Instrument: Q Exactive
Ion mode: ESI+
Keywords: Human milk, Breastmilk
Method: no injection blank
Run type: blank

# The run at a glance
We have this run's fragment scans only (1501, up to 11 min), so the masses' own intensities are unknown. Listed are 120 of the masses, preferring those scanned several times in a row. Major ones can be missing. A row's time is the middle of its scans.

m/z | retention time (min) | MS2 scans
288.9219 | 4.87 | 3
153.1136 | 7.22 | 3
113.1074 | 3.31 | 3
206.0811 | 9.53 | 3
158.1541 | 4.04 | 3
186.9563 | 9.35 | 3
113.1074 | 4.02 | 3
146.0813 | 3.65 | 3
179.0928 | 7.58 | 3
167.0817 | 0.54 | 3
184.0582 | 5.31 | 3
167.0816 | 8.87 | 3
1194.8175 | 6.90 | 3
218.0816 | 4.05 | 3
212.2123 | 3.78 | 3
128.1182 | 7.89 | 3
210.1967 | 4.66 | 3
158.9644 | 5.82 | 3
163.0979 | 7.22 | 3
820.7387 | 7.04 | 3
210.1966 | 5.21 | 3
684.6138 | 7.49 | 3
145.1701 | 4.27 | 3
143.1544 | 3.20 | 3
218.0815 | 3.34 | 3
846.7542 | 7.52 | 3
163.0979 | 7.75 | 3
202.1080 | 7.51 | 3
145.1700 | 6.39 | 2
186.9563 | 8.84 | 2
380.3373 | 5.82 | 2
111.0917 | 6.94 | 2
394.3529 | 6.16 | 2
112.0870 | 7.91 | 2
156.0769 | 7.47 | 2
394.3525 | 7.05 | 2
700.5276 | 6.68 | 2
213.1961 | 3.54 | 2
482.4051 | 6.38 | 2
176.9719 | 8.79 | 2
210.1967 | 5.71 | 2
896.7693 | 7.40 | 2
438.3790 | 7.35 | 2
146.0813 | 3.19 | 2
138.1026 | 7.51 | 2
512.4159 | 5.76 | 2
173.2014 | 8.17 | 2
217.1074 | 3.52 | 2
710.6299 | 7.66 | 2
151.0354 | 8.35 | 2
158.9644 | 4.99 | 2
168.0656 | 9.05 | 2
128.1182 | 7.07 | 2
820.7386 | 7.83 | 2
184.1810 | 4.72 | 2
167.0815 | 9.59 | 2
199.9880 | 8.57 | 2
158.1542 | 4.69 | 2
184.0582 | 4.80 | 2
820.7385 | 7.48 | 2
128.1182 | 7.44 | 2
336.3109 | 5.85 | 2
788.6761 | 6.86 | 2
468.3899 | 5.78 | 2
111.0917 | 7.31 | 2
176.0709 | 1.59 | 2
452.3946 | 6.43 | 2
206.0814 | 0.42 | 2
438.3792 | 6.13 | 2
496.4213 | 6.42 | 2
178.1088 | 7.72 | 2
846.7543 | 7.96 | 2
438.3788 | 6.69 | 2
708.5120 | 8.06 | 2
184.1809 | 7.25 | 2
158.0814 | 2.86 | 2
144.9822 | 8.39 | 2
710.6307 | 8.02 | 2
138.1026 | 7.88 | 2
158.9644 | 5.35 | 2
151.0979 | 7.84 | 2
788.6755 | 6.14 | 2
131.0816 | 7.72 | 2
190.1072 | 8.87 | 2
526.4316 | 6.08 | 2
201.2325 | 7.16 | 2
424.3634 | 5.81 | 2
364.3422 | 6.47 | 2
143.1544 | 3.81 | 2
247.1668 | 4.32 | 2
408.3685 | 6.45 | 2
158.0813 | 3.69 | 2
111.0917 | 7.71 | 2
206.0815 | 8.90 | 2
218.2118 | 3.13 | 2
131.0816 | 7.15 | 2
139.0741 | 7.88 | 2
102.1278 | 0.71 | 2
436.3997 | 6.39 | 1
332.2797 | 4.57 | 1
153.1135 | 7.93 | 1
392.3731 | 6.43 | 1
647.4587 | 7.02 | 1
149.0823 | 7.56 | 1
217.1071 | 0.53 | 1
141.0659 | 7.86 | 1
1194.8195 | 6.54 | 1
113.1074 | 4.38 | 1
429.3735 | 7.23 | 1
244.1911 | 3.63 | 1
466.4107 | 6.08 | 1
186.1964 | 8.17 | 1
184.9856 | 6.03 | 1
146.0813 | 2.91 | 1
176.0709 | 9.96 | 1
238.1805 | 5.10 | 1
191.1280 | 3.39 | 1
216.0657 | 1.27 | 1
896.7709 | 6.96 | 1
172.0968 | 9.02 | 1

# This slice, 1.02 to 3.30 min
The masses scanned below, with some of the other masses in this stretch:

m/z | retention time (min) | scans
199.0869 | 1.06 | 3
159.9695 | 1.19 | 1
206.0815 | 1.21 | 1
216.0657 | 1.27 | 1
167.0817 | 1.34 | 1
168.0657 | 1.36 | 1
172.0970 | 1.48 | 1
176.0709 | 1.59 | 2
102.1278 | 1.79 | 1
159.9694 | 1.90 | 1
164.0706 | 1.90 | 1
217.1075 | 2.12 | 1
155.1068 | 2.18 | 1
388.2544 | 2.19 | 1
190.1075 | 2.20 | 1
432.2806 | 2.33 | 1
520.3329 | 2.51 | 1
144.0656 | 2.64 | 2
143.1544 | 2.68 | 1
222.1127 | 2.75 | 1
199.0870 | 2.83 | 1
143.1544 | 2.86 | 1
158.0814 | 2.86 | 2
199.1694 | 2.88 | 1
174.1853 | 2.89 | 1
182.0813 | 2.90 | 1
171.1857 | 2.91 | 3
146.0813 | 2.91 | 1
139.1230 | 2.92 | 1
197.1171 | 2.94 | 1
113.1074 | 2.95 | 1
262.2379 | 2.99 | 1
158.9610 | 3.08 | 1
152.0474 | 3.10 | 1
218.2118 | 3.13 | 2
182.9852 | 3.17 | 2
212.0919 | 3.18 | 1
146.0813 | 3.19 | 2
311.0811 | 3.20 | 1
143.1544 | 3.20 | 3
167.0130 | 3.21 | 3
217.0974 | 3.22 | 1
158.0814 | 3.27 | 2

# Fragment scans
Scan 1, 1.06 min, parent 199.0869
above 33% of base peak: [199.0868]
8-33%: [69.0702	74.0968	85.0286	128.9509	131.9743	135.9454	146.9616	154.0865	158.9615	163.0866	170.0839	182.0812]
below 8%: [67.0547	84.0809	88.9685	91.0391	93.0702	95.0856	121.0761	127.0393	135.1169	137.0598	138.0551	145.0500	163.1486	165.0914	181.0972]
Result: Low-mass fragments fit 135.1169 C10H15+, 121.0761 C7H9N2+, 95.0856 C7H11+, 93.0702 C7H9+, 69.0702 C5H9+, 67.0547 C5H7+. No confident formula. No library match.

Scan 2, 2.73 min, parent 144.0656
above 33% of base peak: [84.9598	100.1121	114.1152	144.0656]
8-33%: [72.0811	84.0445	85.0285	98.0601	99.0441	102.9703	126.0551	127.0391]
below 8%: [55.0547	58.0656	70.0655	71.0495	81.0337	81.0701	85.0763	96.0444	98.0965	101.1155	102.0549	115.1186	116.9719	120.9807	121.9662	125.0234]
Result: Ion formula C6H10NO3+; adduct and structure open. A better scan would help confirm this. Much of the strong signal is not assigned to this ion.

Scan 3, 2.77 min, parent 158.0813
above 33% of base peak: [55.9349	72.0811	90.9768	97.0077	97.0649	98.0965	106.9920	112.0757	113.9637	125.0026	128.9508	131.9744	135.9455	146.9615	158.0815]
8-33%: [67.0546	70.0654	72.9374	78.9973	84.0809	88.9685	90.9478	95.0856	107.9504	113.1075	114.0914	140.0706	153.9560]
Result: Ion formula probably C7H12NO3+. Much of the strong signal is not assigned to this ion.

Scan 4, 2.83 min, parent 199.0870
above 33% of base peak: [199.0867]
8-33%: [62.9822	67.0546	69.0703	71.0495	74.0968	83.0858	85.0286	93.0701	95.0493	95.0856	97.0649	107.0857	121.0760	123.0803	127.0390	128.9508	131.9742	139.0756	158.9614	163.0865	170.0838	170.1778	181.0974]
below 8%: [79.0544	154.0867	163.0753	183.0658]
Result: Ion formula probably C12H11N2O+. A better scan would help confirm this.

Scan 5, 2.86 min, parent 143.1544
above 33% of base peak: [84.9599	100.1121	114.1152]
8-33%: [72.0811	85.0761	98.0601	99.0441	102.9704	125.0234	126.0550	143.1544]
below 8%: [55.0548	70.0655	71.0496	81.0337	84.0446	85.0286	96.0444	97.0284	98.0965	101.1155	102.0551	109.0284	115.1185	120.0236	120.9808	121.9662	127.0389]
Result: Likely formula C8H18N2 ([M+H]+, ion C8H19N2+).
Peak formulas, by exact mass: 143.1544 precursor; 100.1121 C6H14N+ loss of C2H5N; 98.0965 C6H12N+ loss of C2H7N; 85.0761 C4H9N2+ loss of C4H10; 72.0811 C4H10N+ loss of C4H9N; 70.0655 C4H8N+ loss of C4H11N; 55.0548 C4H7+ loss of C4H12N2

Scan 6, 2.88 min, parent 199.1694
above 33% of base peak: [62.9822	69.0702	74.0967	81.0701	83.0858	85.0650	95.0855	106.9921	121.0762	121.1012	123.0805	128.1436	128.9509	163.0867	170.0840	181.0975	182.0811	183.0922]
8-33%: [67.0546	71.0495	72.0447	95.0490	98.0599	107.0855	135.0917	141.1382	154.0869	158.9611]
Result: Likely formula C12H22O2 ([M+H]+, ion C12H23O2+).

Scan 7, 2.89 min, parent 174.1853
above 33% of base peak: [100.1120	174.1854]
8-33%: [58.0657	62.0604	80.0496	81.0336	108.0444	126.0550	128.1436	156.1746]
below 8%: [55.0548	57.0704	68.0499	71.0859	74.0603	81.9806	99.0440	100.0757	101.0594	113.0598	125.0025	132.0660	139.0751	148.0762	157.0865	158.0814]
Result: Likely formula C10H23NO ([M+H]+, ion C10H24NO+).

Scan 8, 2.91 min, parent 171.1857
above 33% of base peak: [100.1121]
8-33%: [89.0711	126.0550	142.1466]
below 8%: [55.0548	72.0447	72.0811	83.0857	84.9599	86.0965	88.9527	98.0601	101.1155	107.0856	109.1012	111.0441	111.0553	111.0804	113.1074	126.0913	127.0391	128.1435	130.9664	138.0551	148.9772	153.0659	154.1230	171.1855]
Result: Likely formula C10H22N2 ([M+H]+, ion C10H23N2+).
Peak formulas, by exact mass: 171.1855 precursor; 128.1435 C8H18N+ loss of C2H5N; 113.1074 C6H13N2+ loss of C4H10; 100.1121 C6H14N+ loss of C4H9N; 86.0965 C5H12N+ loss of C5H11N; 72.0811 C4H10N+ loss of C6H13N

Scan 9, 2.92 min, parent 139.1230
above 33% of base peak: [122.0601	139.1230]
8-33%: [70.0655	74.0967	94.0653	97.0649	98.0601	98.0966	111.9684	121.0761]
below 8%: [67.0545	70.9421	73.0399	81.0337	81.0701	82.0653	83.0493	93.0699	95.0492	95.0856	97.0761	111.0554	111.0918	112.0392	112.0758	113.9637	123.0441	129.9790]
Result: Ion formula probably C8H15N2+.

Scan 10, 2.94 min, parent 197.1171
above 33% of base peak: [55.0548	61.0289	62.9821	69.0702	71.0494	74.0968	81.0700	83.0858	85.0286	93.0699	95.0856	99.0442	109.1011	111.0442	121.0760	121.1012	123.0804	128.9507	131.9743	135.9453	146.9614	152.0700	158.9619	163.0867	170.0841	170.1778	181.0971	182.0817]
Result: Ion formula probably C11H17O3+. A better scan would help confirm this. Much of the strong signal is not assigned to this ion.

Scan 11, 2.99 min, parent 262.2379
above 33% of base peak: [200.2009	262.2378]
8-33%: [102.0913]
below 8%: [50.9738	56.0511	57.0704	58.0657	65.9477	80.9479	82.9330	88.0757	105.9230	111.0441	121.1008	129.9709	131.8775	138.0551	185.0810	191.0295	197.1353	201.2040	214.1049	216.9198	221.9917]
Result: [M+H]+ of C14H31NO3; best candidate, uncertain: 2-[2-(2-hydroxyethoxy)ethyl-octylamino]ethanol, CCCCCCCCN(CCO)CCOCCO. Class: Organonitrogen compounds.
Peak formulas, by exact mass: 262.2378 precursor; 200.2009 C12H26NO+ loss of C2H6O2; 121.1008 C9H13+; 102.0913 C5H12NO+; 88.0757 C4H10NO+; 58.0657 C3H8N+; 57.0704 C4H9+
Possible structures for C14H31NO3 [M+H]+ (probability): 2-[2-(2-hydroxyethoxy)ethyl-octylamino]ethanol, CCCCCCCCN(CCO)CCOCCO (0.70); none of these (0.30)

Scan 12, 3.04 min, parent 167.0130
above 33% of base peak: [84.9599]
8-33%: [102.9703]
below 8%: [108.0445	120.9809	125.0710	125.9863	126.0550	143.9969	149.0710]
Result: Reads as calcium adduct ion (CaC5H7N2O2+).

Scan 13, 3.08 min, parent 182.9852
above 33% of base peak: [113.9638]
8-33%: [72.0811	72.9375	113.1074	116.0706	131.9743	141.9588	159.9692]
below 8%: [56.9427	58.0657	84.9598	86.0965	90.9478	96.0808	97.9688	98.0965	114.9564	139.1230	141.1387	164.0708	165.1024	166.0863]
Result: Reads as inorganic or metal-containing ion.

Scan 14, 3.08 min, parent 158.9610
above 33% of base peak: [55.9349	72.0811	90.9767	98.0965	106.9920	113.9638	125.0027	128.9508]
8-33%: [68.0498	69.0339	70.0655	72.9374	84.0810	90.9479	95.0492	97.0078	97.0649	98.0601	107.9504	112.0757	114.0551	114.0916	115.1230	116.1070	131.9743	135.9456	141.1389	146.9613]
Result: Reads as inorganic or metal-containing ion.

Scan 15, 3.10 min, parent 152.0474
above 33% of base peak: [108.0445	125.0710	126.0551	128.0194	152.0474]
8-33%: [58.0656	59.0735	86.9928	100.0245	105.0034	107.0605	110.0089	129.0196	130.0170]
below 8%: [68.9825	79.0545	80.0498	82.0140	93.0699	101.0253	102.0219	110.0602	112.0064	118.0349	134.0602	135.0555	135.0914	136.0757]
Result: Low-mass fragments fit 108.0445 C6H6NO+, 80.0498 C5H6N+, 58.0656 C3H8N+. No confident formula. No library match.

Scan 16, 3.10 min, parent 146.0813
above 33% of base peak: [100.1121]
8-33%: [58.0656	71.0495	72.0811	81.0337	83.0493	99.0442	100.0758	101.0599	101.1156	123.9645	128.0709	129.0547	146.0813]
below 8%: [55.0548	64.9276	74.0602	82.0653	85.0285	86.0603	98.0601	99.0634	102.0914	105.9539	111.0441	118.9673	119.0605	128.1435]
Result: Ion formula C6H12NO3+; adduct and structure open.
Peak formulas, by exact mass: 146.0813 precursor; 129.0547 C6H9O3+ loss of NH3; 128.0709 C6H10NO2+ loss of H2O; 111.0441 C6H7O2+ loss of H2O + NH3; 102.0914 C5H12NO+ loss of CO2; 101.0599 C5H9O2+ loss of CH3NO; 100.0758 C5H10NO+ loss of CH2O2; 99.0442 C5H7O2+ loss of CH5NO; 98.0601 C5H8NO+ loss of CH4O2; 85.0285 C4H5O2+ loss of C2H7NO; 83.0493 C5H7O+ loss of CH5NO2; 82.0653 C5H8N+ loss of CH2O2 + H2O; 81.0337 C5H5O+; 72.0811 C4H10N+ loss of C2H2O3; 71.0495 C4H7O+ loss of C2H5NO2; 58.0656 C3H8N+ loss of C3H4O3; 55.0548 C4H7+ loss of C2H5NO3
Possible structures for C6H11NO3 [M+H]+ (probability): 5-oxo-norleucine, CC(=O)CCC(N)C(=O)O (0.09); 6-amino-2-oxohexanoic acid, NCCCCC(=O)C(=O)O (0.03); none of these (0.88)

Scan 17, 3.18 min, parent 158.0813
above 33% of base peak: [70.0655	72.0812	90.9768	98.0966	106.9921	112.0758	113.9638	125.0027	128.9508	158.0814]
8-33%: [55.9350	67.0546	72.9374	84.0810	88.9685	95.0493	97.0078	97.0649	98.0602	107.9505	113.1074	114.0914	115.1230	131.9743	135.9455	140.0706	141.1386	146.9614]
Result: Likely formula C7H11NO3 ([M+H]+, ion C7H12NO3+). Much of the strong signal is not assigned to this ion.

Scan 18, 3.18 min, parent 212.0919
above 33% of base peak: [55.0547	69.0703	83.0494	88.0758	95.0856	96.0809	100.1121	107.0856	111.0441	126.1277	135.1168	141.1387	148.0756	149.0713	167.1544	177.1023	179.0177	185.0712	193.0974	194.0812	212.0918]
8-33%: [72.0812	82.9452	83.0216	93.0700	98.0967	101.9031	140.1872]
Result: Precursor loses H2O to 194.0812, CH2O2 + H2O to 148.0756, C5H7NO3 to 83.0494. Low-mass fragments fit 148.0756 C9H10NO+, 111.0441 C6H7O2+, 107.0856 C8H11+, 98.0967 C6H12N+, 96.0809 C6H10N+, 95.0856 C7H11+, 93.0700 C7H9+, 88.0758 C4H10NO+, 83.0494 C5H7O+, 72.0812 C4H10N+, 69.0703 C5H9+, 55.0547 C4H7+. No confident formula. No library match.

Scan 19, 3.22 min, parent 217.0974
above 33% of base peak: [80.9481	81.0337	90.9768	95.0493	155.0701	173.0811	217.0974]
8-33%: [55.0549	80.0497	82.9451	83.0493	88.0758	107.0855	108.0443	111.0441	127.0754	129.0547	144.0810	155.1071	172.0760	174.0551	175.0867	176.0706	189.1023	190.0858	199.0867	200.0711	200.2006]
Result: Ion formula C12H13N2O2+; adduct and structure open.
Peak formulas, by exact mass: 217.0974 precursor; 200.0711 C12H10NO2+ loss of NH3; 199.0867 C12H11N2O+ loss of H2O; 190.0858 C11H12NO2+ loss of HCN; 189.1023 C11H13N2O+ loss of CO; 176.0706 C10H10NO2+ loss of C2H3N; 175.0867 C10H11N2O+ loss of C2H2O; 174.0551 C10H8NO2+ loss of C2H5N; 172.0760 C11H10NO+ loss of CH3NO; 144.0810 C10H10N+ loss of C2H3NO2; 111.0441 C6H7O2+; 108.0443 C6H6NO+; 107.0855 C8H11+; 95.0493 C6H7O+; 83.0493 C5H7O+; 81.0337 C5H5O+; 80.0497 C5H6N+; 55.0549 C4H7+

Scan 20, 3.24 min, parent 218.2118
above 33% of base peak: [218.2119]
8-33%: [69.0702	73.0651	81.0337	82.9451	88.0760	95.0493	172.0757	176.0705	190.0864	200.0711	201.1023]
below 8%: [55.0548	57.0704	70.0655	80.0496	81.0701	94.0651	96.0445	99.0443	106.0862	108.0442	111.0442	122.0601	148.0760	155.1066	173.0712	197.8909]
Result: Ion formula C12H28NO2+; adduct and structure open. A better scan would help confirm this.

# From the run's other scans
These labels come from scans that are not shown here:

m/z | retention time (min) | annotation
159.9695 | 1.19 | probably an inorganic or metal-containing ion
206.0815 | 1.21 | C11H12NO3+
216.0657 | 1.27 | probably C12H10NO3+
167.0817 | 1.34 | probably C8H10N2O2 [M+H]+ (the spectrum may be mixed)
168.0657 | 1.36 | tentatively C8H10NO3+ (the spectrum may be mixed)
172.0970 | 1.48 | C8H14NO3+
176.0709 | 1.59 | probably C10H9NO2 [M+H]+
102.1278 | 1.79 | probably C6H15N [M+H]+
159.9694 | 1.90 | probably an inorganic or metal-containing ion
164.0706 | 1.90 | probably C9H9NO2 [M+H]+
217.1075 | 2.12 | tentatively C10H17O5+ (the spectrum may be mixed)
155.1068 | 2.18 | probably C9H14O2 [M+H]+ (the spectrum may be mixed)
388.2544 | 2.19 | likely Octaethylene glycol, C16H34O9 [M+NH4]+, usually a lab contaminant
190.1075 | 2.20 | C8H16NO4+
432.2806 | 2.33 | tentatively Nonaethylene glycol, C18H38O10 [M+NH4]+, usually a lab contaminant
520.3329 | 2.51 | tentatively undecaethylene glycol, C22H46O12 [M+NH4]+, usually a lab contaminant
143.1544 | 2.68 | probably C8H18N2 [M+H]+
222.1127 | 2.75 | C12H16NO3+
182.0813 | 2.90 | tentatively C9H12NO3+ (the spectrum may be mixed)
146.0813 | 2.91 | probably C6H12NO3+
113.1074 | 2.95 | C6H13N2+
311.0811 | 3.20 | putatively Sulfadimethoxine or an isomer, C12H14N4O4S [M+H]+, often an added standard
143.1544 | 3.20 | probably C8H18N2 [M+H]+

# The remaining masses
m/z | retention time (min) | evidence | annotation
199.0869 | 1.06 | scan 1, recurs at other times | unknown (perhaps background, or a peak's tail)
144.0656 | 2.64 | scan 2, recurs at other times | probably C6H10NO3+ (the spectrum may be mixed) (perhaps background, or a peak's tail)
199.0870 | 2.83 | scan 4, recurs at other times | tentatively C12H11N2O+ (perhaps background, or a peak's tail)
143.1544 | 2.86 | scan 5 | probably C8H18N2 [M+H]+
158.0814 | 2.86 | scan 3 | tentatively C7H12NO3+ (the spectrum may be mixed)
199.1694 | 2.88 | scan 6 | probably C12H22O2 [M+H]+
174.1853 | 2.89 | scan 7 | probably C10H23NO [M+H]+
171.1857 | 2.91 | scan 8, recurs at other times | probably C10H22N2 [M+H]+ (perhaps background, or a peak's tail)
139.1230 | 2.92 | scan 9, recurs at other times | tentatively C8H15N2+ (perhaps background, or a peak's tail)
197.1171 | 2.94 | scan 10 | tentatively C11H17O3+ (the spectrum may be mixed)
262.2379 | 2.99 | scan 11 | tentatively 2-[2-(2-hydroxyethoxy)ethyl-octylamino]ethanol, C14H31NO3 [M+H]+, usually a lab contaminant
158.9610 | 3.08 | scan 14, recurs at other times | probably an inorganic or metal-containing ion (perhaps background, or a peak's tail)
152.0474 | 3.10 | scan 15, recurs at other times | unknown (perhaps background, or a peak's tail)
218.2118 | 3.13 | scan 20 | probably C12H28NO2+
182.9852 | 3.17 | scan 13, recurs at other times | probably an inorganic or metal-containing ion (perhaps background, or a peak's tail)
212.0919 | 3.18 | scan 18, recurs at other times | unknown (perhaps background, or a peak's tail)
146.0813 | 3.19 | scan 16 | C6H12NO3+
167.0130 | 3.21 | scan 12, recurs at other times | probably a calcium adduct ion (perhaps background, or a peak's tail)
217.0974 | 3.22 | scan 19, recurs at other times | C12H13N2O2+ (perhaps background, or a peak's tail)
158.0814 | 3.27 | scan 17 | probably C7H11NO3 [M+H]+ (the spectrum may be mixed)